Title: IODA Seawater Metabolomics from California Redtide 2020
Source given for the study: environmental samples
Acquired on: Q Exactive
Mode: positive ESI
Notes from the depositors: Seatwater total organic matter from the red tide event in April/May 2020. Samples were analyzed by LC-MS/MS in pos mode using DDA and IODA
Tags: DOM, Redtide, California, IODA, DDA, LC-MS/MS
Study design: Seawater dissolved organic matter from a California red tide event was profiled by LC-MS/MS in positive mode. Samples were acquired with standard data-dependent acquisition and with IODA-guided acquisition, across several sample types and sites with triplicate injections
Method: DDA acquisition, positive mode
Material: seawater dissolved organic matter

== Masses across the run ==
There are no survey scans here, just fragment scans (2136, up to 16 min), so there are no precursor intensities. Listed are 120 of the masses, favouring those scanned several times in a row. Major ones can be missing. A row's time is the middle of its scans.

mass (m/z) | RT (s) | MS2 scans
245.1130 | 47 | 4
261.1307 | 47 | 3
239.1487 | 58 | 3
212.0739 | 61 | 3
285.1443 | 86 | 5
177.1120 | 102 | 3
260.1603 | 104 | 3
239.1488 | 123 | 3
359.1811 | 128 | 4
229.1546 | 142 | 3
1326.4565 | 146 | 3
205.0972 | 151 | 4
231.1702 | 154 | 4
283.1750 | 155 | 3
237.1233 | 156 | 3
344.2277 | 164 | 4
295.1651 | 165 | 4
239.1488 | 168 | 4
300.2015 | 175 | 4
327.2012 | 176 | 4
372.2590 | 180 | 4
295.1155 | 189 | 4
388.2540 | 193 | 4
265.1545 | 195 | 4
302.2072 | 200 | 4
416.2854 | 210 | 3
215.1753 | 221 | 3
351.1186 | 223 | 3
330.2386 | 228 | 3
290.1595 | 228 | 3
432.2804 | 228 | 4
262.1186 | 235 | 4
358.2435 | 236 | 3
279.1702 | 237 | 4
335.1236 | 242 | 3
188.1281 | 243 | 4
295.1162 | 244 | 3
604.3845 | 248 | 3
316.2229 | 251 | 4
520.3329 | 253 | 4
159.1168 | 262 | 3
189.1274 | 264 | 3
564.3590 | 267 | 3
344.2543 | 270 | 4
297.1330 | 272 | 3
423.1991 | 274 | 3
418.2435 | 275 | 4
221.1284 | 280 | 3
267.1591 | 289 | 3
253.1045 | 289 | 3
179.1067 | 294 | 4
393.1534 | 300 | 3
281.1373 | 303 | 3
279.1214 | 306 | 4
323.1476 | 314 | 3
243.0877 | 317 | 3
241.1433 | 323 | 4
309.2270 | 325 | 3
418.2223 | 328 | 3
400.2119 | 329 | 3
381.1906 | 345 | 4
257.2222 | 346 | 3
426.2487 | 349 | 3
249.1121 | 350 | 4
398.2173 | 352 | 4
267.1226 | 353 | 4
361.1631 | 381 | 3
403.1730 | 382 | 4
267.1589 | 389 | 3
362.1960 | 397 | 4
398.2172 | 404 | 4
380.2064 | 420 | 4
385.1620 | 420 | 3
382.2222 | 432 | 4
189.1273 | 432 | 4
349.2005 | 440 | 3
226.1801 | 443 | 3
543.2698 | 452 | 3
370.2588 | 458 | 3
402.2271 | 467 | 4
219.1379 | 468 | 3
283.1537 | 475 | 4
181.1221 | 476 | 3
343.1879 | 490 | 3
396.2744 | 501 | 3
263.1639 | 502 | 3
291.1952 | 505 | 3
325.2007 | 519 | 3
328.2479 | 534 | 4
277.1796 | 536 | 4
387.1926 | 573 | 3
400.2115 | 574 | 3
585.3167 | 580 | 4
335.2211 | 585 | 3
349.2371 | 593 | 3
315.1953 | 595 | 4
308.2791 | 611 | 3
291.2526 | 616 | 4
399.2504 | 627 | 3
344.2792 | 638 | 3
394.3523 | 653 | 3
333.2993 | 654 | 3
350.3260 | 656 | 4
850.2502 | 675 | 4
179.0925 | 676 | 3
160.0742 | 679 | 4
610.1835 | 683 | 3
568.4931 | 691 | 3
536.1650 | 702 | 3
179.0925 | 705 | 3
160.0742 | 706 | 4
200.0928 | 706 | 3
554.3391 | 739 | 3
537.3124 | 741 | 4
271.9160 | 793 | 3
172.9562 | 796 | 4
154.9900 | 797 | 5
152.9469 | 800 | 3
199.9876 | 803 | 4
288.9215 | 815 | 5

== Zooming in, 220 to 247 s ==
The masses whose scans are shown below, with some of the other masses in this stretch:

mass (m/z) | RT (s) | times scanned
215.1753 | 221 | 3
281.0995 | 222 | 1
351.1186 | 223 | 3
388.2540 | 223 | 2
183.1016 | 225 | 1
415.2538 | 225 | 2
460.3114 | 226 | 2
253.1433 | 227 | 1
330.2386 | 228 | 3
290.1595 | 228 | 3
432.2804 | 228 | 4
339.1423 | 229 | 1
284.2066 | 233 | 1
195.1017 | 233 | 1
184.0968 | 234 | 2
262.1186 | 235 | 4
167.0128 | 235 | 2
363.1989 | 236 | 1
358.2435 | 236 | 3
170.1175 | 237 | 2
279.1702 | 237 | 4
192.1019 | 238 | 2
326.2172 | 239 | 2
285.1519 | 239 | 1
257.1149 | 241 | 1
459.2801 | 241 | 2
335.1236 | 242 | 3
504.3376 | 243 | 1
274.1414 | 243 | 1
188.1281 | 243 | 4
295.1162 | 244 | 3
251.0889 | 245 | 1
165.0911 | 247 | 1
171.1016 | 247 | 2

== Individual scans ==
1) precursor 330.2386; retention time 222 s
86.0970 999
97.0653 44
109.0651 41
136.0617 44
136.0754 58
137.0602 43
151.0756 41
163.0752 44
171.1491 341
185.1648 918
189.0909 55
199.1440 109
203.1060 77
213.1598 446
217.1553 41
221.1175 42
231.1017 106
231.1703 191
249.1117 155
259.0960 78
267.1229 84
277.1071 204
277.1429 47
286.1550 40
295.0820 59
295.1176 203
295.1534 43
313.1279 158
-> Ion C16H32N3O4+, likely [M+H]+ of C16H31N3O4; structure open. Confidence 0.98.
Assigned peaks: 86.0970 C5H12N+; 97.0653 C6H9O+; 109.0651 C7H9O+; 136.0754 C8H10NO+; 137.0602 C8H9O2+; 151.0756 C9H11O2+; 163.0752 C10H11O2+; 171.1491 C9H19N2O+; 185.1648 C10H21N2O+; 199.1440 C10H19N2O2+; 213.1598 C11H21N2O2+; 217.1553 C10H21N2O3+; 231.1703 C11H23N2O3+

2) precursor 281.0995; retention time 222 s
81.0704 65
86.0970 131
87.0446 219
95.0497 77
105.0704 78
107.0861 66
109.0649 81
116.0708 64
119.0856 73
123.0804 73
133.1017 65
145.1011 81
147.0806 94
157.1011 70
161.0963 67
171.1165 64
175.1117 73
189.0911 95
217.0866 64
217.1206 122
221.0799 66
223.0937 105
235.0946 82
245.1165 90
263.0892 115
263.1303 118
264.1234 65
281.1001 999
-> Ion C10H21N2O3S2+, likely [M+H]+ of C10H20N2O3S2; structure open. Confidence 0.83. Class: Carboxylic acids and derivatives. A better scan would help confirm this.
Structure candidates for C10H20N2O3S2 [M+H]+, most likely first: CCC(C)C(NC(=O)C(N)CSSC)C(=O)O (in silico), p=12%; CSSCC(N)C(=O)NC(CC(C)C)C(=O)O (in silico), p=4%; other, p=84%
Assigned peaks: 81.0704 C6H9+; 86.0970 C5H12N+; 87.0446 C4H7O2+; 95.0497 C6H7O+; 105.0704 C8H9+; 107.0861 C8H11+; 109.0649 C7H9O+; 116.0708 C5H10NO2+; 119.0856 C9H11+; 147.0806 C10H11O+; 223.0937 C8H19N2OS2+; 235.0946 C9H19N2OS2+; 263.0892 C10H19N2O2S2+; 281.1001 C10H21N2O3S2+ precursor

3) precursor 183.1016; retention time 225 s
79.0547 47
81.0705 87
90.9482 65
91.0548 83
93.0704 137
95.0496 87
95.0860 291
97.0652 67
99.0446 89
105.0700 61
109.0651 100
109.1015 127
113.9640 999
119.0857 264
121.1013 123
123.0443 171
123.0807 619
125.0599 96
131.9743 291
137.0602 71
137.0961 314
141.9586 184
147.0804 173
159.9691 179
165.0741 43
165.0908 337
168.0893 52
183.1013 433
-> Ion C10H15O3+, likely [M+H]+ of C10H14O3; structure open. Confidence 0.78.
Assigned peaks: 79.0547 C6H7+; 81.0705 C6H9+; 91.0548 C7H7+; 93.0704 C7H9+; 95.0496 C6H7O+; 95.0860 C7H11+; 97.0652 C6H9O+; 99.0446 C5H7O2+; 105.0700 C8H9+; 109.0651 C7H9O+; 109.1015 C8H13+; 119.0857 C9H11+; 123.0443 C7H7O2+; 125.0599 C7H9O2+; 137.0602 C8H9O2+; 137.0961 C9H13O+; 147.0804 C10H11O+; 165.0908 C10H13O2+; 183.1013 C10H15O3+ precursor

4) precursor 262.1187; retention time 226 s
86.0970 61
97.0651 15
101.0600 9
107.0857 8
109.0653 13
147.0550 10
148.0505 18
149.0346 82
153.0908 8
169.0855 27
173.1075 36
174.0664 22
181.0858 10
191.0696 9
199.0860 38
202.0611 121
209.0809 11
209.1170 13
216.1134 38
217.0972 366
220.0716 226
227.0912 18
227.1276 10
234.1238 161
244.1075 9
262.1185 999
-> Imazapyr, C13H15N3O3, [M+H]+, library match (level 2). SMILES CC(C)C1(C)N=C(c2ncccc2C(=O)O)NC1=O.
Assigned peaks: 86.0970 C5H12N+; 97.0651 C6H9O+; 147.0550 C8H7N2O+; 148.0505 C7H6N3O+; 149.0346 C7H5N2O2+; 173.1075 C11H13N2+; 174.0664 C9H8N3O+; 199.0860 C12H11N2O+; 202.0611 C10H8N3O2+; 216.1134 C12H14N3O+; 217.0972 C12H13N2O2+; 220.0716 C10H10N3O3+; 234.1238 C12H16N3O2+; 244.1075 C13H14N3O2+; 262.1185 C13H16N3O3+ precursor

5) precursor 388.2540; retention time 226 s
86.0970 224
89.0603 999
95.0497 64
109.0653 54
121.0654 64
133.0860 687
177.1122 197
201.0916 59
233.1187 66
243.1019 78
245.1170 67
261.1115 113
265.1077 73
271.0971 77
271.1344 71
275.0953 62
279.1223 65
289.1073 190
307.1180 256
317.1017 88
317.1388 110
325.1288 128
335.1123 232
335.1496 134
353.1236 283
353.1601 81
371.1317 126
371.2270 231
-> Composition C16H38NO9+; not identified further. Confidence 1.00. Class: Organooxygen compounds.
Assigned peaks: 89.0603 C4H9O2+; 95.0497 C6H7O+; 109.0653 C7H9O+; 121.0654 C8H9O+; 177.1122 C8H17O4+; 201.0916 C13H13O2+; 371.2270 C16H35O9+

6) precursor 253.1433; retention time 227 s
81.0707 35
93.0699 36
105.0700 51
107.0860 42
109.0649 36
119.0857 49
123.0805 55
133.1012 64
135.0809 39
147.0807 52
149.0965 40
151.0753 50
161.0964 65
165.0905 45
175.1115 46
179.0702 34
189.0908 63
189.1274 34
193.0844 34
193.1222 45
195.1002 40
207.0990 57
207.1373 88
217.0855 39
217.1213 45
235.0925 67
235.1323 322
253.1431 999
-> Ion C14H21O4+, likely [M+H]+ of C14H20O4; structure open. Confidence 0.85.
Assigned peaks: 81.0707 C6H9+; 93.0699 C7H9+; 105.0700 C8H9+; 107.0860 C8H11+; 109.0649 C7H9O+; 119.0857 C9H11+; 147.0807 C10H11O+; 149.0965 C10H13O+; 151.0753 C9H11O2+; 161.0964 C11H13O+; 165.0905 C10H13O2+; 175.1115 C12H15O+; 179.0702 C10H11O3+; 189.0908 C12H13O2+; 189.1274 C13H17O+; 193.1222 C12H17O2+; 235.1323 C14H19O3+; 253.1431 C14H21O4+ precursor

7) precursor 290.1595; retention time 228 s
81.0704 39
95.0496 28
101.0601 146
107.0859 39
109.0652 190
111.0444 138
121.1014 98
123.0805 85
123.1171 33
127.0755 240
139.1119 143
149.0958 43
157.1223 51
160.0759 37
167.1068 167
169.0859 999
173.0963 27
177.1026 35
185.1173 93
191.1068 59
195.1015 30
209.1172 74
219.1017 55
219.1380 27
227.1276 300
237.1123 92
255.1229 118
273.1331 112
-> Composition C13H24NO6+; not identified further. Confidence 0.99.
Assigned peaks: 101.0601 C5H9O2+; 109.0652 C7H9O+; 111.0444 C6H7O2+; 127.0755 C7H11O2+; 139.1119 C9H15O+; 149.0958 C10H13O+; 157.1223 C9H17O2+; 167.1068 C10H15O2+; 169.0859 C9H13O3+; 185.1173 C10H17O3+; 191.1068 C12H15O2+; 209.1172 C12H17O3+; 219.1017 C13H15O3+; 227.1276 C12H19O4+; 237.1123 C13H17O4+; 255.1229 C13H19O5+; 273.1331 C13H21O6+

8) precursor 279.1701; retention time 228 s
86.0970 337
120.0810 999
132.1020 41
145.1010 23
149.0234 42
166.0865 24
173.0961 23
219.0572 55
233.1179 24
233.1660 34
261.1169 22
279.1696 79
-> [M+H]+ of C15H22N2O3; a weak lead is H-Phe-Leu-OH, CC(C)CC(NC(=O)C(N)Cc1ccccc1)C(=O)O or something close to it. Confidence 0.53. Class: Carboxylic acids and derivatives.
Assigned peaks: 86.0970 C5H12N+; 120.0810 C8H10N+; 132.1020 C6H14NO2+; 149.0234 C8H5O3+; 279.1696 C15H23N2O3+ precursor

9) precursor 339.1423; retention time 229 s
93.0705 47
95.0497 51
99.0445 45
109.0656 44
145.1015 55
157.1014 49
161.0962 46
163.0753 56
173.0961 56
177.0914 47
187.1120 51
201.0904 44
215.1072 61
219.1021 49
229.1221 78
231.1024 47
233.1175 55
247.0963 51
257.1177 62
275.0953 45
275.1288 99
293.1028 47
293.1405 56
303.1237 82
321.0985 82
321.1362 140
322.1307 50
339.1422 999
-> Ion formula probably C15H24NaO7+. A better scan would help confirm this. Confidence 0.77.
Assigned peaks: 93.0705 C7H9+; 95.0497 C6H7O+; 99.0445 C5H7O2+; 109.0656 C7H9O+; 157.1014 C12H13+; 161.0962 C11H13O+; 163.0753 C10H11O2+; 173.0961 C12H13O+; 177.0914 C11H13O2+; 187.1120 C13H15O+; 201.0904 C13H13O2+; 215.1072 C14H15O2+; 219.1021 C13H15O3+; 231.1024 C14H15O3+; 233.1175 C14H17O3+; 247.0963 C14H15O4+; 339.1422 C15H24NaO7+ precursor

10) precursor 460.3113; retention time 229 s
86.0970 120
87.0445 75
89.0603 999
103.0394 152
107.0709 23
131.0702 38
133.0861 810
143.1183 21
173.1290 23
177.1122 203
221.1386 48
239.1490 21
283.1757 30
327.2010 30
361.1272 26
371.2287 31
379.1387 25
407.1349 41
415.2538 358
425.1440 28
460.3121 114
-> Tentatively PEG-10EO, CCOCCOCCOCCOCCOCCOCCOCCOCCOCCO (C20H42O10, [M+NH4]+). Confidence 0.53. Class: Organooxygen compounds.
Structure candidates for C20H42O10 [M+NH4]+, most likely first: PEG-10EO, CCOCCOCCOCCOCCOCCOCCOCCOCCOCCO, p=53%; other, p=47%
Assigned peaks: 87.0445 C4H7O2+; 89.0603 C4H9O2+; 103.0394 C4H7O3+; 177.1122 C8H17O4+; 221.1386 C10H21O5+; 415.2538 C18H39O10+; 460.3121 C20H46NO10+ precursor

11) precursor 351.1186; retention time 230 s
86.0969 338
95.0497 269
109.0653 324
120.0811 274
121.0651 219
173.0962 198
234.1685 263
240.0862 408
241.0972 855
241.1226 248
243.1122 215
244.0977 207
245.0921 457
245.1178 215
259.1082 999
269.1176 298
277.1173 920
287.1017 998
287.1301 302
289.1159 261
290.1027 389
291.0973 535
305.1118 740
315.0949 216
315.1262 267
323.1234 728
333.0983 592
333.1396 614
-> Mass differences fit CO to 323.1234, C2H4O2 to 291.0973. Fragments with one fitting formula: 121.0651 C8H9O+, 120.0811 C8H10N+, 109.0653 C7H9O+, 95.0497 C6H7O+, 86.0969 C5H12N+. Formula: undetermined. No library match.

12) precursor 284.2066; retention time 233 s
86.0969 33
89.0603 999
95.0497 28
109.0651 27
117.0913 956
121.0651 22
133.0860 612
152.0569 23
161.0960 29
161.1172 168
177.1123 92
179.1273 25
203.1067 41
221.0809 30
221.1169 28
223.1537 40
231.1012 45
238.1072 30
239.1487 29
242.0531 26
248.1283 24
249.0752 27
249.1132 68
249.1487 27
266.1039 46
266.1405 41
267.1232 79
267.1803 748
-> [M+NH4]+ of C12H26O6; a weak lead is 3,6,9,12,15-Pentaoxaheptadecan-1-ol, CCOCCOCCOCCOCCOCCO or something close to it. Confidence 0.51. Class: Organooxygen compounds.
Structure candidates for C12H26O6 [M+NH4]+, most likely first: 3,6,9,12,15-Pentaoxaheptadecan-1-ol, CCOCCOCCOCCOCCOCCO, p=34%; other, p=66%
Assigned peaks: 89.0603 C4H9O2+; 117.0913 C6H13O2+; 223.1537 C10H23O5+; 267.1803 C12H27O6+

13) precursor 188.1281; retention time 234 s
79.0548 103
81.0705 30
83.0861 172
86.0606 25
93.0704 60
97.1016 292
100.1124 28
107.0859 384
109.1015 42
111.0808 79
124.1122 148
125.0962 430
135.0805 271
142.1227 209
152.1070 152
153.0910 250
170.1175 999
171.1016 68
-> Tentatively 9-amino-9-oxononanoic acid, NC(=O)CCCCCCCC(=O)O (C9H17NO3, [M+H]+). Confidence 0.53. Class: Fatty Acyls.
Structure candidates for C9H17NO3 [M+H]+, most likely first: 9-amino-9-oxononanoic acid, NC(=O)CCCCCCCC(=O)O, p=53%; 8-amino-7-oxononanoic acid, CC(N)C(=O)CCCCCC(=O)O, p=7%; 8-amino-2-methyl-8-oxooctanoic acid, CC(CCCCCC(N)=O)C(=O)O, p=5%; other, p=35%
Assigned peaks: 79.0548 C6H7+; 83.0861 C6H11+; 93.0704 C7H9+; 97.1016 C7H13+; 107.0859 C8H11+; 109.1015 C8H13+; 111.0808 C7H11O+; 124.1122 C8H14N+; 125.0962 C8H13O+; 142.1227 C8H16NO+; 152.1070 C9H14NO+; 153.0910 C9H13O2+; 170.1175 C9H16NO2+; 171.1016 C9H15O3+

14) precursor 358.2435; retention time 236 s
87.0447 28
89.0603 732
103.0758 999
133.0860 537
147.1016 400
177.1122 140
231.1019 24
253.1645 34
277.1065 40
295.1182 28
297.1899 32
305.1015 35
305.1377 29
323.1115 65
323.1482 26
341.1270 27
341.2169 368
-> Likely COCCOCCOCCOCCOCCOCCOCCO (C15H32O8, [M+NH4]+). Confidence 0.75. Class: Organooxygen compounds.
Structure candidates for C15H32O8 [M+NH4]+, most likely first: COCCOCCOCCOCCOCCOCCOCCO, p=75%; other, p=25%
Assigned peaks: 89.0603 C4H9O2+; 103.0758 C5H11O2+ (piece *CCOCCOC); 147.1016 C7H15O3+ (piece *CCOCCOCCOC); 177.1122 C8H17O4+; 341.2169 C15H33O8+

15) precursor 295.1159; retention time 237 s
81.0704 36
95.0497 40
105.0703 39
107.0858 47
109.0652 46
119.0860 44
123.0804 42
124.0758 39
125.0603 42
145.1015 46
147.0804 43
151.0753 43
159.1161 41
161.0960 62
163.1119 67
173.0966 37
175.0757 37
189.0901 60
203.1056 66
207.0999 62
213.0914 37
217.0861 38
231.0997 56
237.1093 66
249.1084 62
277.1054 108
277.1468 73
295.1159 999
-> Ion C13H20NaO6+, likely [M+Na]+ of C13H20O6; structure open. Another ion of the same compound would help confirm this. Confidence 0.72.
Assigned peaks: 81.0704 C6H9+; 95.0497 C6H7O+; 105.0703 C8H9+; 107.0858 C8H11+; 109.0652 C7H9O+; 119.0860 C9H11+; 125.0603 C7H9O2+; 147.0804 C10H11O+; 151.0753 C9H11O2+; 159.1161 C12H15+; 161.0960 C11H13O+; 163.1119 C11H15O+; 173.0966 C12H13O+; 175.0757 C11H11O2+; 207.0999 C10H16NaO3+; 217.0861 C13H13O3+; 231.0997 C12H16NaO3+; 237.1093 C11H18NaO4+; 277.1054 C13H18NaO5+; 295.1159 C13H20NaO6+ precursor

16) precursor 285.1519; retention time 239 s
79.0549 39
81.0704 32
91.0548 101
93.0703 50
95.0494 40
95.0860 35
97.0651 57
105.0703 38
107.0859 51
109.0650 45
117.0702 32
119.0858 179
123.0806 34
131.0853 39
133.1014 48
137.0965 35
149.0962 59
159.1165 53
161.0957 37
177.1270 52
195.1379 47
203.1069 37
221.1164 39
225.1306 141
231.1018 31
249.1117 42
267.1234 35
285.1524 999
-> Ion formula probably C15H25O3S+. Confidence 0.85.
Assigned peaks: 79.0549 C6H7+; 81.0704 C6H9+; 91.0548 C7H7+; 93.0703 C7H9+; 95.0494 C6H7O+; 95.0860 C7H11+; 97.0651 C6H9O+; 105.0703 C8H9+; 107.0859 C8H11+; 109.0650 C7H9O+; 117.0702 C9H9+; 119.0858 C9H11+; 131.0853 C10H11+; 137.0965 C9H13O+; 149.0962 C10H13O+; 159.1165 C12H15+; 161.0957 C11H13O+; 177.1270 C12H17O+; 195.1379 C12H19O2+; 203.1069 C13H15O2+; 225.1306 C13H21OS+; 285.1524 C15H25O3S+ precursor

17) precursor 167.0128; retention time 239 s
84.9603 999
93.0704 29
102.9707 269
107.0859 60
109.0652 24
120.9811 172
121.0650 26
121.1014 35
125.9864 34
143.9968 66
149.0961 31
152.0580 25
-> Likely inorganic or metal-containing ion. Confidence 0.80.

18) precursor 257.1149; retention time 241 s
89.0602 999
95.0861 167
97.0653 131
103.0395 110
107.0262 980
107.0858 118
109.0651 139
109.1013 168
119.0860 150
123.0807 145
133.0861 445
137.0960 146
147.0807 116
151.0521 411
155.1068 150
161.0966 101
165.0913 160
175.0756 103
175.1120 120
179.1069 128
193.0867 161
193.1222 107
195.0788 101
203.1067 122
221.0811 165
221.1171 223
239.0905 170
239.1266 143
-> Tentatively 2-[2-[2-[2-(2-chloroethoxy)ethoxy]ethoxy]ethoxy]ethanol, OCCOCCOCCOCCOCCCl (C10H21ClO5, [M+H]+). Confidence 0.53. Class: Organooxygen compounds.
Structure candidates for C10H21ClO5 [M+H]+, most likely first: 2-[2-[2-[2-(2-chloroethoxy)ethoxy]ethoxy]ethoxy]ethanol, OCCOCCOCCOCCOCCCl, p=53%; other, p=47%
Assigned peaks: 89.0602 C4H9O2+; 95.0861 C7H11+; 97.0653 C6H9O+; 103.0395 C4H7O3+; 107.0262 C4H8ClO+; 107.0858 C8H11+; 109.0651 C7H9O+; 109.1013 C8H13+; 119.0860 C9H11+; 137.0960 C9H13O+; 151.0521 C6H12ClO2+; 155.1068 C9H15O2+; 195.0788 C8H16ClO3+

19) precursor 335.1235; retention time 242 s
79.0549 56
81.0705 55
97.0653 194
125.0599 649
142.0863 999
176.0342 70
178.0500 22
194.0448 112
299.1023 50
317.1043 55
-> Ion formula probably C16H19N2O6+. Confidence 0.80.
Assigned peaks: 79.0549 C6H7+; 81.0705 C6H9+; 97.0653 C6H9O+; 125.0599 C7H9O2+; 142.0863 C7H12NO2+; 176.0342 C9H6NO3+; 194.0448 C9H8NO4+; 299.1023 C16H15N2O4+

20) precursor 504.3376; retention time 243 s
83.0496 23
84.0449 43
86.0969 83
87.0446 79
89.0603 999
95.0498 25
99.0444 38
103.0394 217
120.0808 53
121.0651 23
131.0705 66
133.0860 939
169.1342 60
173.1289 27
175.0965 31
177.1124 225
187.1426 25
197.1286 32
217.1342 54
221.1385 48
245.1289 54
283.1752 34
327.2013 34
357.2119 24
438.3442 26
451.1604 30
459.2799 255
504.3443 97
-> Tentatively CCOCCOCCOCCOCCOCCOCCOCCOCCOCCOCCO (C22H46O11, [M+NH4]+). Confidence 0.61. Class: Organooxygen compounds.
Structure candidates for C22H46O11 [M+NH4]+, most likely first: CCOCCOCCOCCOCCOCCOCCOCCOCCOCCOCCO, p=61%; OCCOCCOCCOCCOCCCCOCCOCCOCCOCCOCCO, p=3%; other, p=36%
Assigned peaks: 87.0446 C4H7O2+; 89.0603 C4H9O2+; 103.0394 C4H7O3+; 131.0705 C6H11O3+; 177.1124 C8H17O4+; 221.1385 C10H21O5+; 459.2799 C20H43O11+; 504.3443 C22H50NO11+ precursor

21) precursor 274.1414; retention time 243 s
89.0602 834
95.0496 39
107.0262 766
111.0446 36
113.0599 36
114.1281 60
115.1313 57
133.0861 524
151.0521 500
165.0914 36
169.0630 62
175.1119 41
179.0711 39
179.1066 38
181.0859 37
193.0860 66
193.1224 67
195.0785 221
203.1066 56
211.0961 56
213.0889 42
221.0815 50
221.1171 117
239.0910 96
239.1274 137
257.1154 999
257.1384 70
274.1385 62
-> Appears at about the same time as scan 18, and the two masses fit one molecule, C10H21ClO5, as [M+H]+ there and [M+NH4]+ here. Likely 2-[2-[2-[2-(2-chloroethoxy)ethoxy]ethoxy]ethoxy]ethanol, OCCOCCOCCOCCOCCCl (C10H21ClO5, [M+NH4]+). Confidence 0.71. Class: Organooxygen compounds.
Structure candidates for C10H21ClO5 [M+NH4]+, most likely first: 2-[2-[2-[2-(2-chloroethoxy)ethoxy]ethoxy]ethoxy]ethanol, OCCOCCOCCOCCOCCCl, p=71%; other, p=29%
Assigned peaks: 89.0602 C4H9O2+ (piece *CCOCCO); 107.0262 C4H8ClO+ (piece *CCOCCCl); 169.0630 C6H14ClO3+ (piece *OCCOCCOCCCl); 195.0785 C8H16ClO3+ (piece *CCOCCOCCOCCCl); 213.0889 C8H18ClO4+ (piece *OCCOCCOCCOCCCl); 257.1154 C10H22ClO5+

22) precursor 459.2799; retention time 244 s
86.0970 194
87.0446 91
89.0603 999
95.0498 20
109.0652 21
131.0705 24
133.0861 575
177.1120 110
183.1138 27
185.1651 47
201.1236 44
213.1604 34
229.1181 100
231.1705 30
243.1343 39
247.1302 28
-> Fragments with one fitting formula: 89.0603 C4H9O2+, 87.0446 C4H7O2+, 86.0970 C5H12N+. Formula: undetermined. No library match.

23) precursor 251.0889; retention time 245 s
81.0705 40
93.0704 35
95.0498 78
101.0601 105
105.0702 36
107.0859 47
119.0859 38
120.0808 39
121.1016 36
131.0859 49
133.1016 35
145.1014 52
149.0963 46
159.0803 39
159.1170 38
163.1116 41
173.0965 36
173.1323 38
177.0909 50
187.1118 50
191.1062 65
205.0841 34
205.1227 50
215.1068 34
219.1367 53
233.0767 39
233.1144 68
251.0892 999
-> Mass differences fit CH2O2 to 205.0841. Fragments with one fitting formula: 149.0963 C10H13O+, 120.0808 C8H10N+, 119.0859 C9H11+, 107.0859 C8H11+, 105.0702 C8H9+, 101.0601 C5H9O2+, 95.0498 C6H7O+, 93.0704 C7H9+, 81.0705 C6H9+. Formula: undetermined. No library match.

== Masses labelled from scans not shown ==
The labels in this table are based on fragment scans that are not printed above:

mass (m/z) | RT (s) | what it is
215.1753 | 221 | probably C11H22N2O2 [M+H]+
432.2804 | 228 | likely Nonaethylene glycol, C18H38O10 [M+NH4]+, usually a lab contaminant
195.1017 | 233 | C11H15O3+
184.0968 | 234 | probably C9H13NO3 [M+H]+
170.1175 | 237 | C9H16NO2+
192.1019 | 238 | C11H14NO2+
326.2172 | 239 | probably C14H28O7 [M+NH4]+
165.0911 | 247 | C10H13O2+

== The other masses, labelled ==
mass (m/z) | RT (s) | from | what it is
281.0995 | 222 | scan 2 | probably C10H20N2O3S2 [M+H]+
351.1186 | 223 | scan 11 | unlabelled
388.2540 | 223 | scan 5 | C16H38NO9+
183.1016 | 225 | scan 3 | probably C10H14O3 [M+H]+
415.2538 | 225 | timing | probably [M+H]+ of the molecule that gives 432.2804 (likely Nonaethylene glycol), usually a lab contaminant
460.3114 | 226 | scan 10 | tentatively PEG-10EO, C20H42O10 [M+NH4]+, usually a lab contaminant
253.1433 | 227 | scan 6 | probably C14H20O4 [M+H]+
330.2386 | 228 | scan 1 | probably C16H31N3O4 [M+H]+
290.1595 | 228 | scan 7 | C13H24NO6+
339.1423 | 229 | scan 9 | tentatively C15H24NaO7+
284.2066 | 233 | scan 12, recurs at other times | tentatively 3,6,9,12,15-Pentaoxaheptadecan-1-ol or an isomer, C12H26O6 [M+NH4]+, usually a lab contaminant (perhaps background, or a peak's tail)
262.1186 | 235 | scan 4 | putatively Imazapyr, C13H15N3O3 [M+H]+
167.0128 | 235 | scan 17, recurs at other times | probably an inorganic or metal-containing ion (perhaps background, or a peak's tail)
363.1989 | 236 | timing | probably [M+Na]+ of the molecule that gives 358.2435 (likely COCCOCCOCCOCCOCCOCCOCCO), usually a lab contaminant
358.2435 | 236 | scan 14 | likely COCCOCCOCCOCCOCCOCCOCCO, C15H32O8 [M+NH4]+, usually a lab contaminant
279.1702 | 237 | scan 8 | tentatively H-Phe-Leu-OH or an isomer, C15H22N2O3 [M+H]+
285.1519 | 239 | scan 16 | tentatively C15H25O3S+
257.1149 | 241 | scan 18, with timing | probably [M+H]+ of the molecule that gives 274.1414 (C10H21ClO5), usually a lab contaminant
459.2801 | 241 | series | likely an ethoxylated polymer, one of a series 44.026 Da apart in neutral mass
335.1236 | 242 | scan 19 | tentatively C16H19N2O6+
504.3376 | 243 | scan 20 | tentatively CCOCCOCCOCCOCCOCCOCCOCCOCCOCCOCCO, C22H46O11 [M+NH4]+, usually a lab contaminant
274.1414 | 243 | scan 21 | likely 2-[2-[2-[2-(2-chloroethoxy)ethoxy]ethoxy]ethoxy]ethanol, C10H21ClO5 [M+NH4]+, usually a lab contaminant
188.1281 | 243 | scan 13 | tentatively 9-amino-9-oxononanoic acid, C9H17NO3 [M+H]+
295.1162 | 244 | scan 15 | probably C13H20O6 [M+Na]+
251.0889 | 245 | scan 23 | unlabelled
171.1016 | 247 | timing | probably [M+H-NH3]+ of the molecule that gives 188.1281 (tentatively 9-amino-9-oxononanoic acid)

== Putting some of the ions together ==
- At 228 s, 2 masses probably come from one molecule, likely Nonaethylene glycol (C18H38O10), usually a lab contaminant: 432.2804 [M+NH4]+ and 415.2538 [M+H]+.
- At 236 s, 2 masses probably come from one molecule, likely COCCOCCOCCOCCOCCOCCOCCO (C15H32O8), usually a lab contaminant: 358.2435 [M+NH4]+ and 363.1989 [M+Na]+.
- At 243 s, 2 masses probably come from one molecule, likely 2-[2-[2-[2-(2-chloroethoxy)ethoxy]ethoxy]ethoxy]ethanol (C10H21ClO5), usually a lab contaminant: 274.1414 [M+NH4]+ and 257.1149 [M+H]+.
- At 243 s, 2 masses probably come from one molecule, tentatively 9-amino-9-oxononanoic acid (C9H17NO3): 188.1281 [M+H]+ and 171.1016 [M+H-NH3]+.